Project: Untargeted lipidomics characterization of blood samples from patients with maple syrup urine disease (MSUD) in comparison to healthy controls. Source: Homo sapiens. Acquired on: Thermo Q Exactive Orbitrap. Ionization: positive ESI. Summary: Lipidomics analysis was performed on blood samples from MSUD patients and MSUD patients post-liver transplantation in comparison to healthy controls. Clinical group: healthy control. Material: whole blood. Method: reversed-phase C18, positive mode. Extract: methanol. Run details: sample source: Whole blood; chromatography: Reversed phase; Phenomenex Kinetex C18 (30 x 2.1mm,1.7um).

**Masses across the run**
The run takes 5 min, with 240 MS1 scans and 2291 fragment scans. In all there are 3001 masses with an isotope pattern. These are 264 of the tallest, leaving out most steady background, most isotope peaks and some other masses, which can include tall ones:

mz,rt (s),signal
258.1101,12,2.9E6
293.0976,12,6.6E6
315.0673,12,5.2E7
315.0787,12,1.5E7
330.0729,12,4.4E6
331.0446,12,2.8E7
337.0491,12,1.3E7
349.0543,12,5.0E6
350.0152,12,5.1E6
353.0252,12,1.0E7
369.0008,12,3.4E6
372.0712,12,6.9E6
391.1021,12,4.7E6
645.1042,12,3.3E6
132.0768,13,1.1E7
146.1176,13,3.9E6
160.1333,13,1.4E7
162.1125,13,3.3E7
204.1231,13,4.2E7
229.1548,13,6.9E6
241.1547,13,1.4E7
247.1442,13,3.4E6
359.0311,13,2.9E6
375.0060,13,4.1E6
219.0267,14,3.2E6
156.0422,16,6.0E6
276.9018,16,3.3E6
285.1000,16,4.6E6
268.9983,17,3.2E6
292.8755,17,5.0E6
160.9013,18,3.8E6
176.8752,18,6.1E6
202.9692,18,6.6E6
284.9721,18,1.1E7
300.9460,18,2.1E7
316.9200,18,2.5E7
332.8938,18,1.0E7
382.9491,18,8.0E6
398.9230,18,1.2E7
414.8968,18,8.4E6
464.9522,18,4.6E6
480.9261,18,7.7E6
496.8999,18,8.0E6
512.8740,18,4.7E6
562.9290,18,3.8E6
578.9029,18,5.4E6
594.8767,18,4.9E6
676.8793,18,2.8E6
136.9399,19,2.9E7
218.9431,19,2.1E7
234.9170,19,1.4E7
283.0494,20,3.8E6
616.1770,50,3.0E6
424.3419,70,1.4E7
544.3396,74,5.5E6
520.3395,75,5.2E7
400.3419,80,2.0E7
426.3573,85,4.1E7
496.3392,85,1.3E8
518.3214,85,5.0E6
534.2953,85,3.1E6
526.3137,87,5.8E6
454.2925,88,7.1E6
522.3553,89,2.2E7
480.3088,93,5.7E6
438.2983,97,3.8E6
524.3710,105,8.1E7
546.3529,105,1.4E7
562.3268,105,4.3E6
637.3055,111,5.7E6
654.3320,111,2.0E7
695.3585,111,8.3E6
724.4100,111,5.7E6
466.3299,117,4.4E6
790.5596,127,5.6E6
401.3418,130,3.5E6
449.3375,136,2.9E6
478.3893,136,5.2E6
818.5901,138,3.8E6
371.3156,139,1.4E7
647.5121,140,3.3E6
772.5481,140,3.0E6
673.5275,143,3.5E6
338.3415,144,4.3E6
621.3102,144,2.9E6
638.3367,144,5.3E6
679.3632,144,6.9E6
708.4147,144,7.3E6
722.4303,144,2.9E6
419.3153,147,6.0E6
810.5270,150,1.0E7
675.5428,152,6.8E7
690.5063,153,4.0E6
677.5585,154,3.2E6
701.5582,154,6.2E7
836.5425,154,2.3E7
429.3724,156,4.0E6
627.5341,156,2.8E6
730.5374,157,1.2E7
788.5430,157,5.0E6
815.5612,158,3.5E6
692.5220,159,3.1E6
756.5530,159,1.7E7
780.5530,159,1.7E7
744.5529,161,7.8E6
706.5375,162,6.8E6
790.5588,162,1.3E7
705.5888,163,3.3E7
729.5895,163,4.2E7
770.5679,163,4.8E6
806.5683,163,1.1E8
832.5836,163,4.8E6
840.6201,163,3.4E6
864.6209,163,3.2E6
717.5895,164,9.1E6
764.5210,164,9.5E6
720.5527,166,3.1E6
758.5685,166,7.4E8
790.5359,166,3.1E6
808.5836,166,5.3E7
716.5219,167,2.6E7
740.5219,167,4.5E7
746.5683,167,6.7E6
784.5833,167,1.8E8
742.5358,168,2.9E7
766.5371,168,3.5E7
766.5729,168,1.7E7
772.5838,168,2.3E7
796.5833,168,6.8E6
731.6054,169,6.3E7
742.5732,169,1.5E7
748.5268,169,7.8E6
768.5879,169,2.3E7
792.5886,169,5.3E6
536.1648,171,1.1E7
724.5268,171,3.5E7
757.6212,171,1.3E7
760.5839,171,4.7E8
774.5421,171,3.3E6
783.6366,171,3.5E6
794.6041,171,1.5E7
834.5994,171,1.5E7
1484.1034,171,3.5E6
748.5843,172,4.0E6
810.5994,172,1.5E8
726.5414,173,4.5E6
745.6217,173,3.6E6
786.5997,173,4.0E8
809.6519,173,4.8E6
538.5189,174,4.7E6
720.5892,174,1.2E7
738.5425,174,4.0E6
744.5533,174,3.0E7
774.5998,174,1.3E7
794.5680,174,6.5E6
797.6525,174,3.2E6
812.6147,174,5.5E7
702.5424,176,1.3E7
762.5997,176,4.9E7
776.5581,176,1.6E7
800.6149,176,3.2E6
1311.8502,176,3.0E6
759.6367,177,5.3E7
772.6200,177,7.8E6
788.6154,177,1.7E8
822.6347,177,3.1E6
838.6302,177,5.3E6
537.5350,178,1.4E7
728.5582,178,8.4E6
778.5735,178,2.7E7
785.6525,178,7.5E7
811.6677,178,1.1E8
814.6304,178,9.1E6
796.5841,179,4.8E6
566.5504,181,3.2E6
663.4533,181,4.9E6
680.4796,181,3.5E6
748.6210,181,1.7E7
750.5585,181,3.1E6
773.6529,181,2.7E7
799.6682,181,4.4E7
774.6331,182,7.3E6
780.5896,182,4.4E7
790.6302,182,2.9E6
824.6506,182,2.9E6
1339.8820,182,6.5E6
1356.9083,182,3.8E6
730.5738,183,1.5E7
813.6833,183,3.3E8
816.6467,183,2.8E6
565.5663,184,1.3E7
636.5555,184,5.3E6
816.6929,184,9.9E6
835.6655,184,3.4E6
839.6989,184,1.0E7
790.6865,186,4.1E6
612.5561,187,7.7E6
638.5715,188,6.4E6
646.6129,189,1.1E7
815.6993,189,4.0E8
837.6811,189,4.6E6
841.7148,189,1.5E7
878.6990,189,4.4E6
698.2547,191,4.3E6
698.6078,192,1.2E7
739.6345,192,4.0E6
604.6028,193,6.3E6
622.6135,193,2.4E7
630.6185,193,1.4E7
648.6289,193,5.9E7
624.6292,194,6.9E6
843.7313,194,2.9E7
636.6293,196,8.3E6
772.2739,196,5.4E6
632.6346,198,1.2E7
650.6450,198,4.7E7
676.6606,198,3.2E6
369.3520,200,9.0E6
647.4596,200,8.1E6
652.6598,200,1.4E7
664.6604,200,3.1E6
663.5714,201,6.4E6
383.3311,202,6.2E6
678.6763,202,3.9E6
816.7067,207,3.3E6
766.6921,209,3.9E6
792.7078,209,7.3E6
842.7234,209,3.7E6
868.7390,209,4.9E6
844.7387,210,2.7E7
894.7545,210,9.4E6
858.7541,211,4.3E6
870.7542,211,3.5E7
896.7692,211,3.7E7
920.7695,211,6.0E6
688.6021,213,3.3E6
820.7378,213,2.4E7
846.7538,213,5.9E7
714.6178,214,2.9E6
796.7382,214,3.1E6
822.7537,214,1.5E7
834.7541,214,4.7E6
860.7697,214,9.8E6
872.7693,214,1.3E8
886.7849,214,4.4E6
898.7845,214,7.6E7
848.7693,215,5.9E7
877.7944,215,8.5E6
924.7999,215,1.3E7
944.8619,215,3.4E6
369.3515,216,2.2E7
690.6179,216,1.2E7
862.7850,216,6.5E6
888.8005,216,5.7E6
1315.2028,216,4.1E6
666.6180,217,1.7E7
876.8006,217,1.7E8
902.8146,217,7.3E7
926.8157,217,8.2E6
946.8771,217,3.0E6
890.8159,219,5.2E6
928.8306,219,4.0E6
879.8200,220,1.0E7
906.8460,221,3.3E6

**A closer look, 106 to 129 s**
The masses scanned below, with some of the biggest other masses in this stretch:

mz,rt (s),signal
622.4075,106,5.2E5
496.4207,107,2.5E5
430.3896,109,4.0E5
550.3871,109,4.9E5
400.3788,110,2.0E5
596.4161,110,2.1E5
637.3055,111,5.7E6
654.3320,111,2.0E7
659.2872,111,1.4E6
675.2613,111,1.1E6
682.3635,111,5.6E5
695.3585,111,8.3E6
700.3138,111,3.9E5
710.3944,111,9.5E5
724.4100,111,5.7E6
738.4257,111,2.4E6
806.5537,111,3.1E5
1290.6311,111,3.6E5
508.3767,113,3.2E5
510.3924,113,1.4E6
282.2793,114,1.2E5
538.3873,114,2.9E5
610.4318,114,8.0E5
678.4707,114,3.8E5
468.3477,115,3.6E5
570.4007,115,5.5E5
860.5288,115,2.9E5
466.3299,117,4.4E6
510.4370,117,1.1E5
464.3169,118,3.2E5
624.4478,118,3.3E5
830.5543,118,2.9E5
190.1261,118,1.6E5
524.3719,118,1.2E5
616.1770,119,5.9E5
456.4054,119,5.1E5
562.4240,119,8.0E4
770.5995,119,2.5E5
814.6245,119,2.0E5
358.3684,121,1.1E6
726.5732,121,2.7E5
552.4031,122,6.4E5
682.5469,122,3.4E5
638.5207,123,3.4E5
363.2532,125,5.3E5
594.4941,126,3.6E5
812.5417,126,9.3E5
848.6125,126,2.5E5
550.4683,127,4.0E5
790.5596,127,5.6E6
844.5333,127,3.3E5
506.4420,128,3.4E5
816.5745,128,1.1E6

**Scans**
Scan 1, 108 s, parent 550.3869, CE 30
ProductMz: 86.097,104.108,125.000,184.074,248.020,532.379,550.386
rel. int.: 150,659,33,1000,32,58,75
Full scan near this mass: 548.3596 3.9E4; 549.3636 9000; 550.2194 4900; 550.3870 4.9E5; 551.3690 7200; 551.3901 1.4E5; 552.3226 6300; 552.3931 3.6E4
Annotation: LPC 20:1, C28H56NO7P, [M+H]+; lysophosphatidylcholine by its class-specific fragments.
Peaks: 550.386 C28H57NO7P+ (precursor); 532.379 C28H55NO6P+; 184.074 C5H15NO4P+; 104.108 C5H14NO+; 86.097 C5H12N+

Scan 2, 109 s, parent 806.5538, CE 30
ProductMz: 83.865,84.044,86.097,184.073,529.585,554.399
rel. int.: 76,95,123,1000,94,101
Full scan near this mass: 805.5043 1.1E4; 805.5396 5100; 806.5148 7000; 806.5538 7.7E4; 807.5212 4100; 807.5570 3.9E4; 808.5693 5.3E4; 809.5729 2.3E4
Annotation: Best ion formula, uncertain: C42H81NO11P+. Likely class: Glycerophospholipids.
Peaks: 554.399 C31H57NO5P+; 184.073 C5H15NO4P+; 86.097 C5H12N+

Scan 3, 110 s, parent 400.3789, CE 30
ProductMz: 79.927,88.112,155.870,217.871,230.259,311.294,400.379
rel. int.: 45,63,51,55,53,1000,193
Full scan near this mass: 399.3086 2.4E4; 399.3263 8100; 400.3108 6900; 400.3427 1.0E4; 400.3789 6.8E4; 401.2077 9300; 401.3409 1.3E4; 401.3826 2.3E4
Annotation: Best ion formula, uncertain: C24H50NO3+. A better scan would help confirm this.

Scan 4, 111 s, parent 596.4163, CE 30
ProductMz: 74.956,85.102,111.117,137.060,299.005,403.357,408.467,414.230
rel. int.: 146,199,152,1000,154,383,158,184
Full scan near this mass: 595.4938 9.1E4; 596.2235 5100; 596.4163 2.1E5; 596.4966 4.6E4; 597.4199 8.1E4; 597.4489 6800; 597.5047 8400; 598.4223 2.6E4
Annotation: Best ion formula, uncertain: C33H58NO8+.
Peaks: 137.060 C8H9O2+; 111.117 C8H15+; 85.102 C6H13+

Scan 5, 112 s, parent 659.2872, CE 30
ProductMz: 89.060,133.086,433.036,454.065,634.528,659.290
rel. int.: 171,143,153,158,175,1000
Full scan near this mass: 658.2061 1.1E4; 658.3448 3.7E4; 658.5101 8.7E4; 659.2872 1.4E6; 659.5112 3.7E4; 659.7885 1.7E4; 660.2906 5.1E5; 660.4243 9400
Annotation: Best ion formula, uncertain: C33H50NaO8P2+. Another ion of the same compound would help confirm this.

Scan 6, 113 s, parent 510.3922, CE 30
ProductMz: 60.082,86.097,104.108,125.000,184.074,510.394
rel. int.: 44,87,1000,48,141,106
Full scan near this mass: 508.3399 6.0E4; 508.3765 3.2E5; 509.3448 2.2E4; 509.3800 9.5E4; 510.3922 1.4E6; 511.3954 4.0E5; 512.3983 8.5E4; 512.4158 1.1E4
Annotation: Lipid LPC O-18:0 (C26H56NO6P, [M+H]+), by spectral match. Compound class: ether lysophosphatidylcholine.
Peaks: 510.394 C26H57NO6P+ (precursor); 184.074 C5H15NO4P+; 125.000 C2H6O4P+; 104.108 C5H14NO+; 86.097 C5H12N+; 60.082 C3H10N+

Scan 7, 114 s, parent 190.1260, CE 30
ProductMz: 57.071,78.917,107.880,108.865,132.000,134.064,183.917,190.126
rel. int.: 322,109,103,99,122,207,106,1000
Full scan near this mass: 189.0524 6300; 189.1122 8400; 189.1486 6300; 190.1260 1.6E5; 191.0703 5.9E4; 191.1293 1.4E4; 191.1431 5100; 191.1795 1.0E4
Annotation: The ion is C9H20NOS+.

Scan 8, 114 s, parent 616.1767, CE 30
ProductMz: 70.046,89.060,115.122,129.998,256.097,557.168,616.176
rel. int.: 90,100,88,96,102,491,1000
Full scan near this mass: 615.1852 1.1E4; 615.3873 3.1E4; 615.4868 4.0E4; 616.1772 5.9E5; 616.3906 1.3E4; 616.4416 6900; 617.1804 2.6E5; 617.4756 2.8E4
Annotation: Candidate ion formulas, none certain: C35H29F3NO4S+, score 0.22; C19H40NO17P2+, score 0.09. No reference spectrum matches.

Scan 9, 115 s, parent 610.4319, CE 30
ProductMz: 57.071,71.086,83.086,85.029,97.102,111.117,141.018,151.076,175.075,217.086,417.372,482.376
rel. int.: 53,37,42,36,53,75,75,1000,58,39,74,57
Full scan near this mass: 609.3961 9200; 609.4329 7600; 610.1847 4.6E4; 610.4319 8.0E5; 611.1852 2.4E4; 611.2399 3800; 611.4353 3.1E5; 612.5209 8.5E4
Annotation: C34H60NO8+; most likely C34H56O8 as [M+NH4]+. No structure assigned. Likely class: Prenol lipids.
Peaks: 151.076 C9H11O2+; 141.018 C6H5O4+; 111.117 C8H15+; 97.102 C7H13+; 83.086 C6H11+; 57.071 C4H9+
Candidates for C34H56O8 [M+NH4]+, with the chance of each: Cc1c(OC2OC(C(=O)O)C(O)C(O)C2O)cc2c(c1C)OC(C)(CCCC(C)CCCC(C)CCCC(C)C)CC2 (in silico) (0.18); Cc1cc(OC2OC(C(=O)O)C(O)C(O)C2O)c(C)c2c1OC(C)(CCCC(C)CCCC(C)CCCC(C)C)CC2 (in silico) (0.03); not listed (0.79)

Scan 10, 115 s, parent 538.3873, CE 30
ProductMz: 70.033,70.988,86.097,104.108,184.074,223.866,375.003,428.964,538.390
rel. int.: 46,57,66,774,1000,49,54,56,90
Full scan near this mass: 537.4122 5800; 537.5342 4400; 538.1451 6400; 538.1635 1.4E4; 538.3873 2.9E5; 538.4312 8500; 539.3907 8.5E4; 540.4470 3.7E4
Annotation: lysophosphatidylcholine; LPC 19:0; C27H56NO7P; [M+H]+.
Peaks: 538.390 C27H57NO7P+ (precursor); 184.074 C5H15NO4P+; 104.108 C5H14NO+; 86.097 C5H12N+

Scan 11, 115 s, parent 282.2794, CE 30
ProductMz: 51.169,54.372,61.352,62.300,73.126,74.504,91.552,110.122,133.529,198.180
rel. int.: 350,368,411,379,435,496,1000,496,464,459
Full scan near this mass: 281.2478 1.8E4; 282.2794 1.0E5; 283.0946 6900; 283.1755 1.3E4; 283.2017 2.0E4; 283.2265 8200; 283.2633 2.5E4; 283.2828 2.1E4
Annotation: Best ion formula, uncertain: C18H36NO+. A better scan would help confirm this. Much of the strong signal is not assigned to this ion.

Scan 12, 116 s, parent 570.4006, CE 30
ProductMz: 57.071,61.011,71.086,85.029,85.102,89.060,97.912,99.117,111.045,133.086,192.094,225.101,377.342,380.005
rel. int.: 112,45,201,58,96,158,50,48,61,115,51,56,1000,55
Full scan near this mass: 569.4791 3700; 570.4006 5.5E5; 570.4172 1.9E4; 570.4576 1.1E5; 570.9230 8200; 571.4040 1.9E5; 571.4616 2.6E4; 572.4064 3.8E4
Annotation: Candidate ion formulas, none certain: C31H56NO8+, score 0.66. Assuming C31H56NO8+: assigned product ions: 377.342 C25H45O2+, 111.045 C6H7O2+, 99.117 C7H15+, 85.102 C6H13+, 85.029 C4H5O2+, 71.086 C5H11+, 57.071 C4H9+. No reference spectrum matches.

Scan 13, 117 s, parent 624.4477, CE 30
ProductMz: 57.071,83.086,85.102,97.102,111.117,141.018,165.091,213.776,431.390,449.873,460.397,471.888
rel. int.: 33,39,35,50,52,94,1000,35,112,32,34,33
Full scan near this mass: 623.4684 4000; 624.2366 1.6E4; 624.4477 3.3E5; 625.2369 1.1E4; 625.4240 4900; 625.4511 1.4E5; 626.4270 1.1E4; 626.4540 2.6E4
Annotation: C35H62NO8+; most likely C35H58O8 as [M+NH4]+. No structure assigned. Likely class: Prenol lipids.
Peaks: 431.390 C29H51O2+; 165.091 C10H13O2+; 141.018 C6H5O4+; 111.117 C8H15+; 97.102 C7H13+
Candidates for C35H58O8 [M+NH4]+, with the chance of each: Cc1c(C)c2c(c(C)c1OC1OC(C(=O)O)C(O)C(O)C1O)CCC(C)(CCCC(C)CCCC(C)CCCC(C)C)O2 (in silico) (0.21); not listed (0.79)

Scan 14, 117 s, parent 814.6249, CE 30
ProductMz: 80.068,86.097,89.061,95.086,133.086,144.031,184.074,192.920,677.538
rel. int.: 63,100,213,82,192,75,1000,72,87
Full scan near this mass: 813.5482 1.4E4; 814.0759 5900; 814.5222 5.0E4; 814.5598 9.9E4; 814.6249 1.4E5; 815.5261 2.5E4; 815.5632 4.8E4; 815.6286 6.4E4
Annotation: No formula scored well. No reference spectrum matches. The spectrum may be mixed.

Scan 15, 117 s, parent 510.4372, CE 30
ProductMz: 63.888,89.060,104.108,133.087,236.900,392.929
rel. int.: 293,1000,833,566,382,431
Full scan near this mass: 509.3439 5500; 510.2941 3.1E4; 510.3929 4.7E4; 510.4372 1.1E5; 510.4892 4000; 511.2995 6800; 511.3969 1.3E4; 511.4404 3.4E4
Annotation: The ion is C27H60NO7+. A better scan would help confirm this.

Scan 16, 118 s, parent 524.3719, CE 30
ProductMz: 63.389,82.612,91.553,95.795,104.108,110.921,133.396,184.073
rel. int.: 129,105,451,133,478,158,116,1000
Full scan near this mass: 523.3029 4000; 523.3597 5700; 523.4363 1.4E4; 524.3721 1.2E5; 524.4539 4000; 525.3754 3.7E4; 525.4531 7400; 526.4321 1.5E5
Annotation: The ion is C26H55NO7P+. Likely class: Glycerophospholipids.
Peaks: 184.073 C5H15NO4P+; 104.108 C5H14NO+

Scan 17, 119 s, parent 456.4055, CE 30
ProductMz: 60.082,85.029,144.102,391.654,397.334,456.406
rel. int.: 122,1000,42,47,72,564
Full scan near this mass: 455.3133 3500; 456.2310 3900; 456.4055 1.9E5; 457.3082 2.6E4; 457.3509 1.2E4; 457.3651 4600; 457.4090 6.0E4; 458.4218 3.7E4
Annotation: acylcarnitine; CAR 20:0; C27H53NO4; [M+H]+.
Peaks: 456.406 C27H54NO4+ (precursor); 397.334 C24H45O4+; 144.102 C7H14NO2+; 85.029 C4H5O2+; 60.082 C3H10N+

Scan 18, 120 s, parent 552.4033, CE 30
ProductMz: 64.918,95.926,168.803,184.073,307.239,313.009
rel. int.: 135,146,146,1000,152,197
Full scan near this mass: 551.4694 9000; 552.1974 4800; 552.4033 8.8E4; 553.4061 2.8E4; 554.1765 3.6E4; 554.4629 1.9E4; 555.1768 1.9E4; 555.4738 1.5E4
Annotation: Best ion formula, uncertain: C28H59NO7P+. Likely class: Glycerophospholipids.
Peaks: 184.073 C5H15NO4P+

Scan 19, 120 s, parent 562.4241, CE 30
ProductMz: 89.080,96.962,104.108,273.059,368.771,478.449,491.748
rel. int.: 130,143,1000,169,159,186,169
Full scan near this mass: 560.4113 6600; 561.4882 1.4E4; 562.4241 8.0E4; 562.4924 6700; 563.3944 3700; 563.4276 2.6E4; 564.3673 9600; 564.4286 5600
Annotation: Best ion formula, uncertain: C30H61NO6P+. A better scan would help confirm this.
Peaks: 104.108 C5H14NO+

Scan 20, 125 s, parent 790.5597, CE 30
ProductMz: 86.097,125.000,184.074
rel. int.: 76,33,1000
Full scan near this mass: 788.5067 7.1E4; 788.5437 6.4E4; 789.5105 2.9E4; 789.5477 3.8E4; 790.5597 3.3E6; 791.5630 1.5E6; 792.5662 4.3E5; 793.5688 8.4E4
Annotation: A weak lead: PC 34:2;O2, C42H80NO10P, [M+H]+.
Peaks: 184.074 C5H15NO4P+; 86.097 C5H12N+

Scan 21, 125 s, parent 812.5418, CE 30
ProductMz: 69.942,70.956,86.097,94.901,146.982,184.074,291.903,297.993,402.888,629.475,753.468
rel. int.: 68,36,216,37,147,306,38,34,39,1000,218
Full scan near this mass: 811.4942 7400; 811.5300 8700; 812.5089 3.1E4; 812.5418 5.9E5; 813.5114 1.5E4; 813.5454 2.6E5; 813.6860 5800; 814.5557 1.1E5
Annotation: Comes out with scan 20, and together they fit one molecule, C42H80NO10P, as [M+H]+ there and [M+Na]+ here. That would make the ion C42H80NNaO10P+.
Peaks: 629.475 C39H66O4P+; 146.982 C3HNO6+•; 86.097 C5H12N+

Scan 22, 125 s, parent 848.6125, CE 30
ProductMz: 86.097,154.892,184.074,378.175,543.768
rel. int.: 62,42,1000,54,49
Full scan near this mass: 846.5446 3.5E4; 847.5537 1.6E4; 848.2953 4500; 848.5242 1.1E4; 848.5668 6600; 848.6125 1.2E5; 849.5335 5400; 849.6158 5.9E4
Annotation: The ion is C49H87NO8P+. Likely class: Glycerophospholipids. A better scan would help confirm this.
Peaks: 184.074 C5H15NO4P+; 86.097 C5H12N+

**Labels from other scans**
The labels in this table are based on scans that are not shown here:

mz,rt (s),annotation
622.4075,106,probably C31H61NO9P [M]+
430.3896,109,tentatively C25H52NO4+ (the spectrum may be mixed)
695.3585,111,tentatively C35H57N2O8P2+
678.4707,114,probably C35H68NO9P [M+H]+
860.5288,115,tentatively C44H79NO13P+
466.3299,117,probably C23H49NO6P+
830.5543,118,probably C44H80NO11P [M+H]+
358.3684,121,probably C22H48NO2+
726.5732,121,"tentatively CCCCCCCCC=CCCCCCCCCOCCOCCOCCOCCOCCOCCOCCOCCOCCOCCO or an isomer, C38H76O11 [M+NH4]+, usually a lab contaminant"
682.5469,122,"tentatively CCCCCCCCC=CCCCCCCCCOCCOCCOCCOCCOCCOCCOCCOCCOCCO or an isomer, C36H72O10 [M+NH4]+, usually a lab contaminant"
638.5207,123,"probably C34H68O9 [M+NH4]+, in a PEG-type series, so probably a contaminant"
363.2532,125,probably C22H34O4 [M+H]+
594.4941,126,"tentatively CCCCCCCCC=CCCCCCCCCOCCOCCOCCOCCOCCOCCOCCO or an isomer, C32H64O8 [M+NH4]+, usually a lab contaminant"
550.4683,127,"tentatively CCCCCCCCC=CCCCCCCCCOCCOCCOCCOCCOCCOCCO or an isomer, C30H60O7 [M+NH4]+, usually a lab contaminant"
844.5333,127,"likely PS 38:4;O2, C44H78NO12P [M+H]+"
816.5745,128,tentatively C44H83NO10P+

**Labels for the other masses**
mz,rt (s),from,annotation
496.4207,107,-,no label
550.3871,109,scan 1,"LPC 20:1, C28H56NO7P [M+H]+"
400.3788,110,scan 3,tentatively C24H50NO3+
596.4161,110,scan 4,tentatively C33H58NO8+
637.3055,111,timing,probably [M+H]+ of the molecule that gives 659.2872 (tentatively C33H50O8P2)
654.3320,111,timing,probably [M+NH4]+ of the molecule that gives 659.2872 (tentatively C33H50O8P2)
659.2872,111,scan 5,"tentatively C33H50NaO8P2+, which with 637.3055, 654.3320, 675.2613 and 1290.6311 fits [M+Na]+ of C33H50O8P2"
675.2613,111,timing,probably [M+K]+ of the molecule that gives 659.2872 (tentatively C33H50O8P2)
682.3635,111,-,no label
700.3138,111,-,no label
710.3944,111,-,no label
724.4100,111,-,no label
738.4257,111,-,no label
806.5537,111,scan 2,tentatively C42H81NO11P+
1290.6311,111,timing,probably [2M+NH4]+ of the molecule that gives 659.2872 (tentatively C33H50O8P2)
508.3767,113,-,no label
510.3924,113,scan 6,"putatively LPC O-18:0, C26H56NO6P [M+H]+"
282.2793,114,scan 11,tentatively C18H36NO+ (the spectrum may be mixed)
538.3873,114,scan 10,"LPC 19:0, C27H56NO7P [M+H]+"
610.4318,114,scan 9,probably C34H56O8 [M+NH4]+
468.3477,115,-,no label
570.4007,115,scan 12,no label
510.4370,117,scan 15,probably C27H60NO7+
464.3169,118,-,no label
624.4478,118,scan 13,probably C35H58O8 [M+NH4]+
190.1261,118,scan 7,probably C9H20NOS+
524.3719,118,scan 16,C26H55NO7P+
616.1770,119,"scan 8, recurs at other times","no label (perhaps background, or a peak's tail)"
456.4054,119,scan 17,"CAR 20:0, C27H53NO4 [M+H]+"
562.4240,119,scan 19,tentatively C30H61NO6P+
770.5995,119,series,"probably an ethoxylated polymer, one of a series with steps of C2H4O"
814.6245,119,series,"probably an ethoxylated polymer, one of a series with steps of C2H4O"
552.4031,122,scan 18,tentatively C28H59NO7P+
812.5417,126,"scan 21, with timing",probably [M+Na]+ of the molecule that gives 790.5596 (tentatively PC 34:2;O2)
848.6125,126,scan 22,probably C49H87NO8P+
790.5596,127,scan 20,"tentatively PC 34:2;O2, C42H80NO10P [M+H]+"
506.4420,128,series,"probably an ethoxylated polymer, one of a series with steps of C2H4O"

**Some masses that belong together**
- At 111 s, 5 masses probably come from one molecule, C33H50O8P2: 659.2872 [M+Na]+, 637.3055 [M+H]+, 654.3320 [M+NH4]+, 675.2613 [M+K]+ and 1290.6311 [2M+NH4]+.
- At 127 s, 2 masses probably come from one molecule, tentatively PC 34:2;O2 (C42H80NO10P): 790.5596 [M+H]+ and 812.5417 [M+Na]+.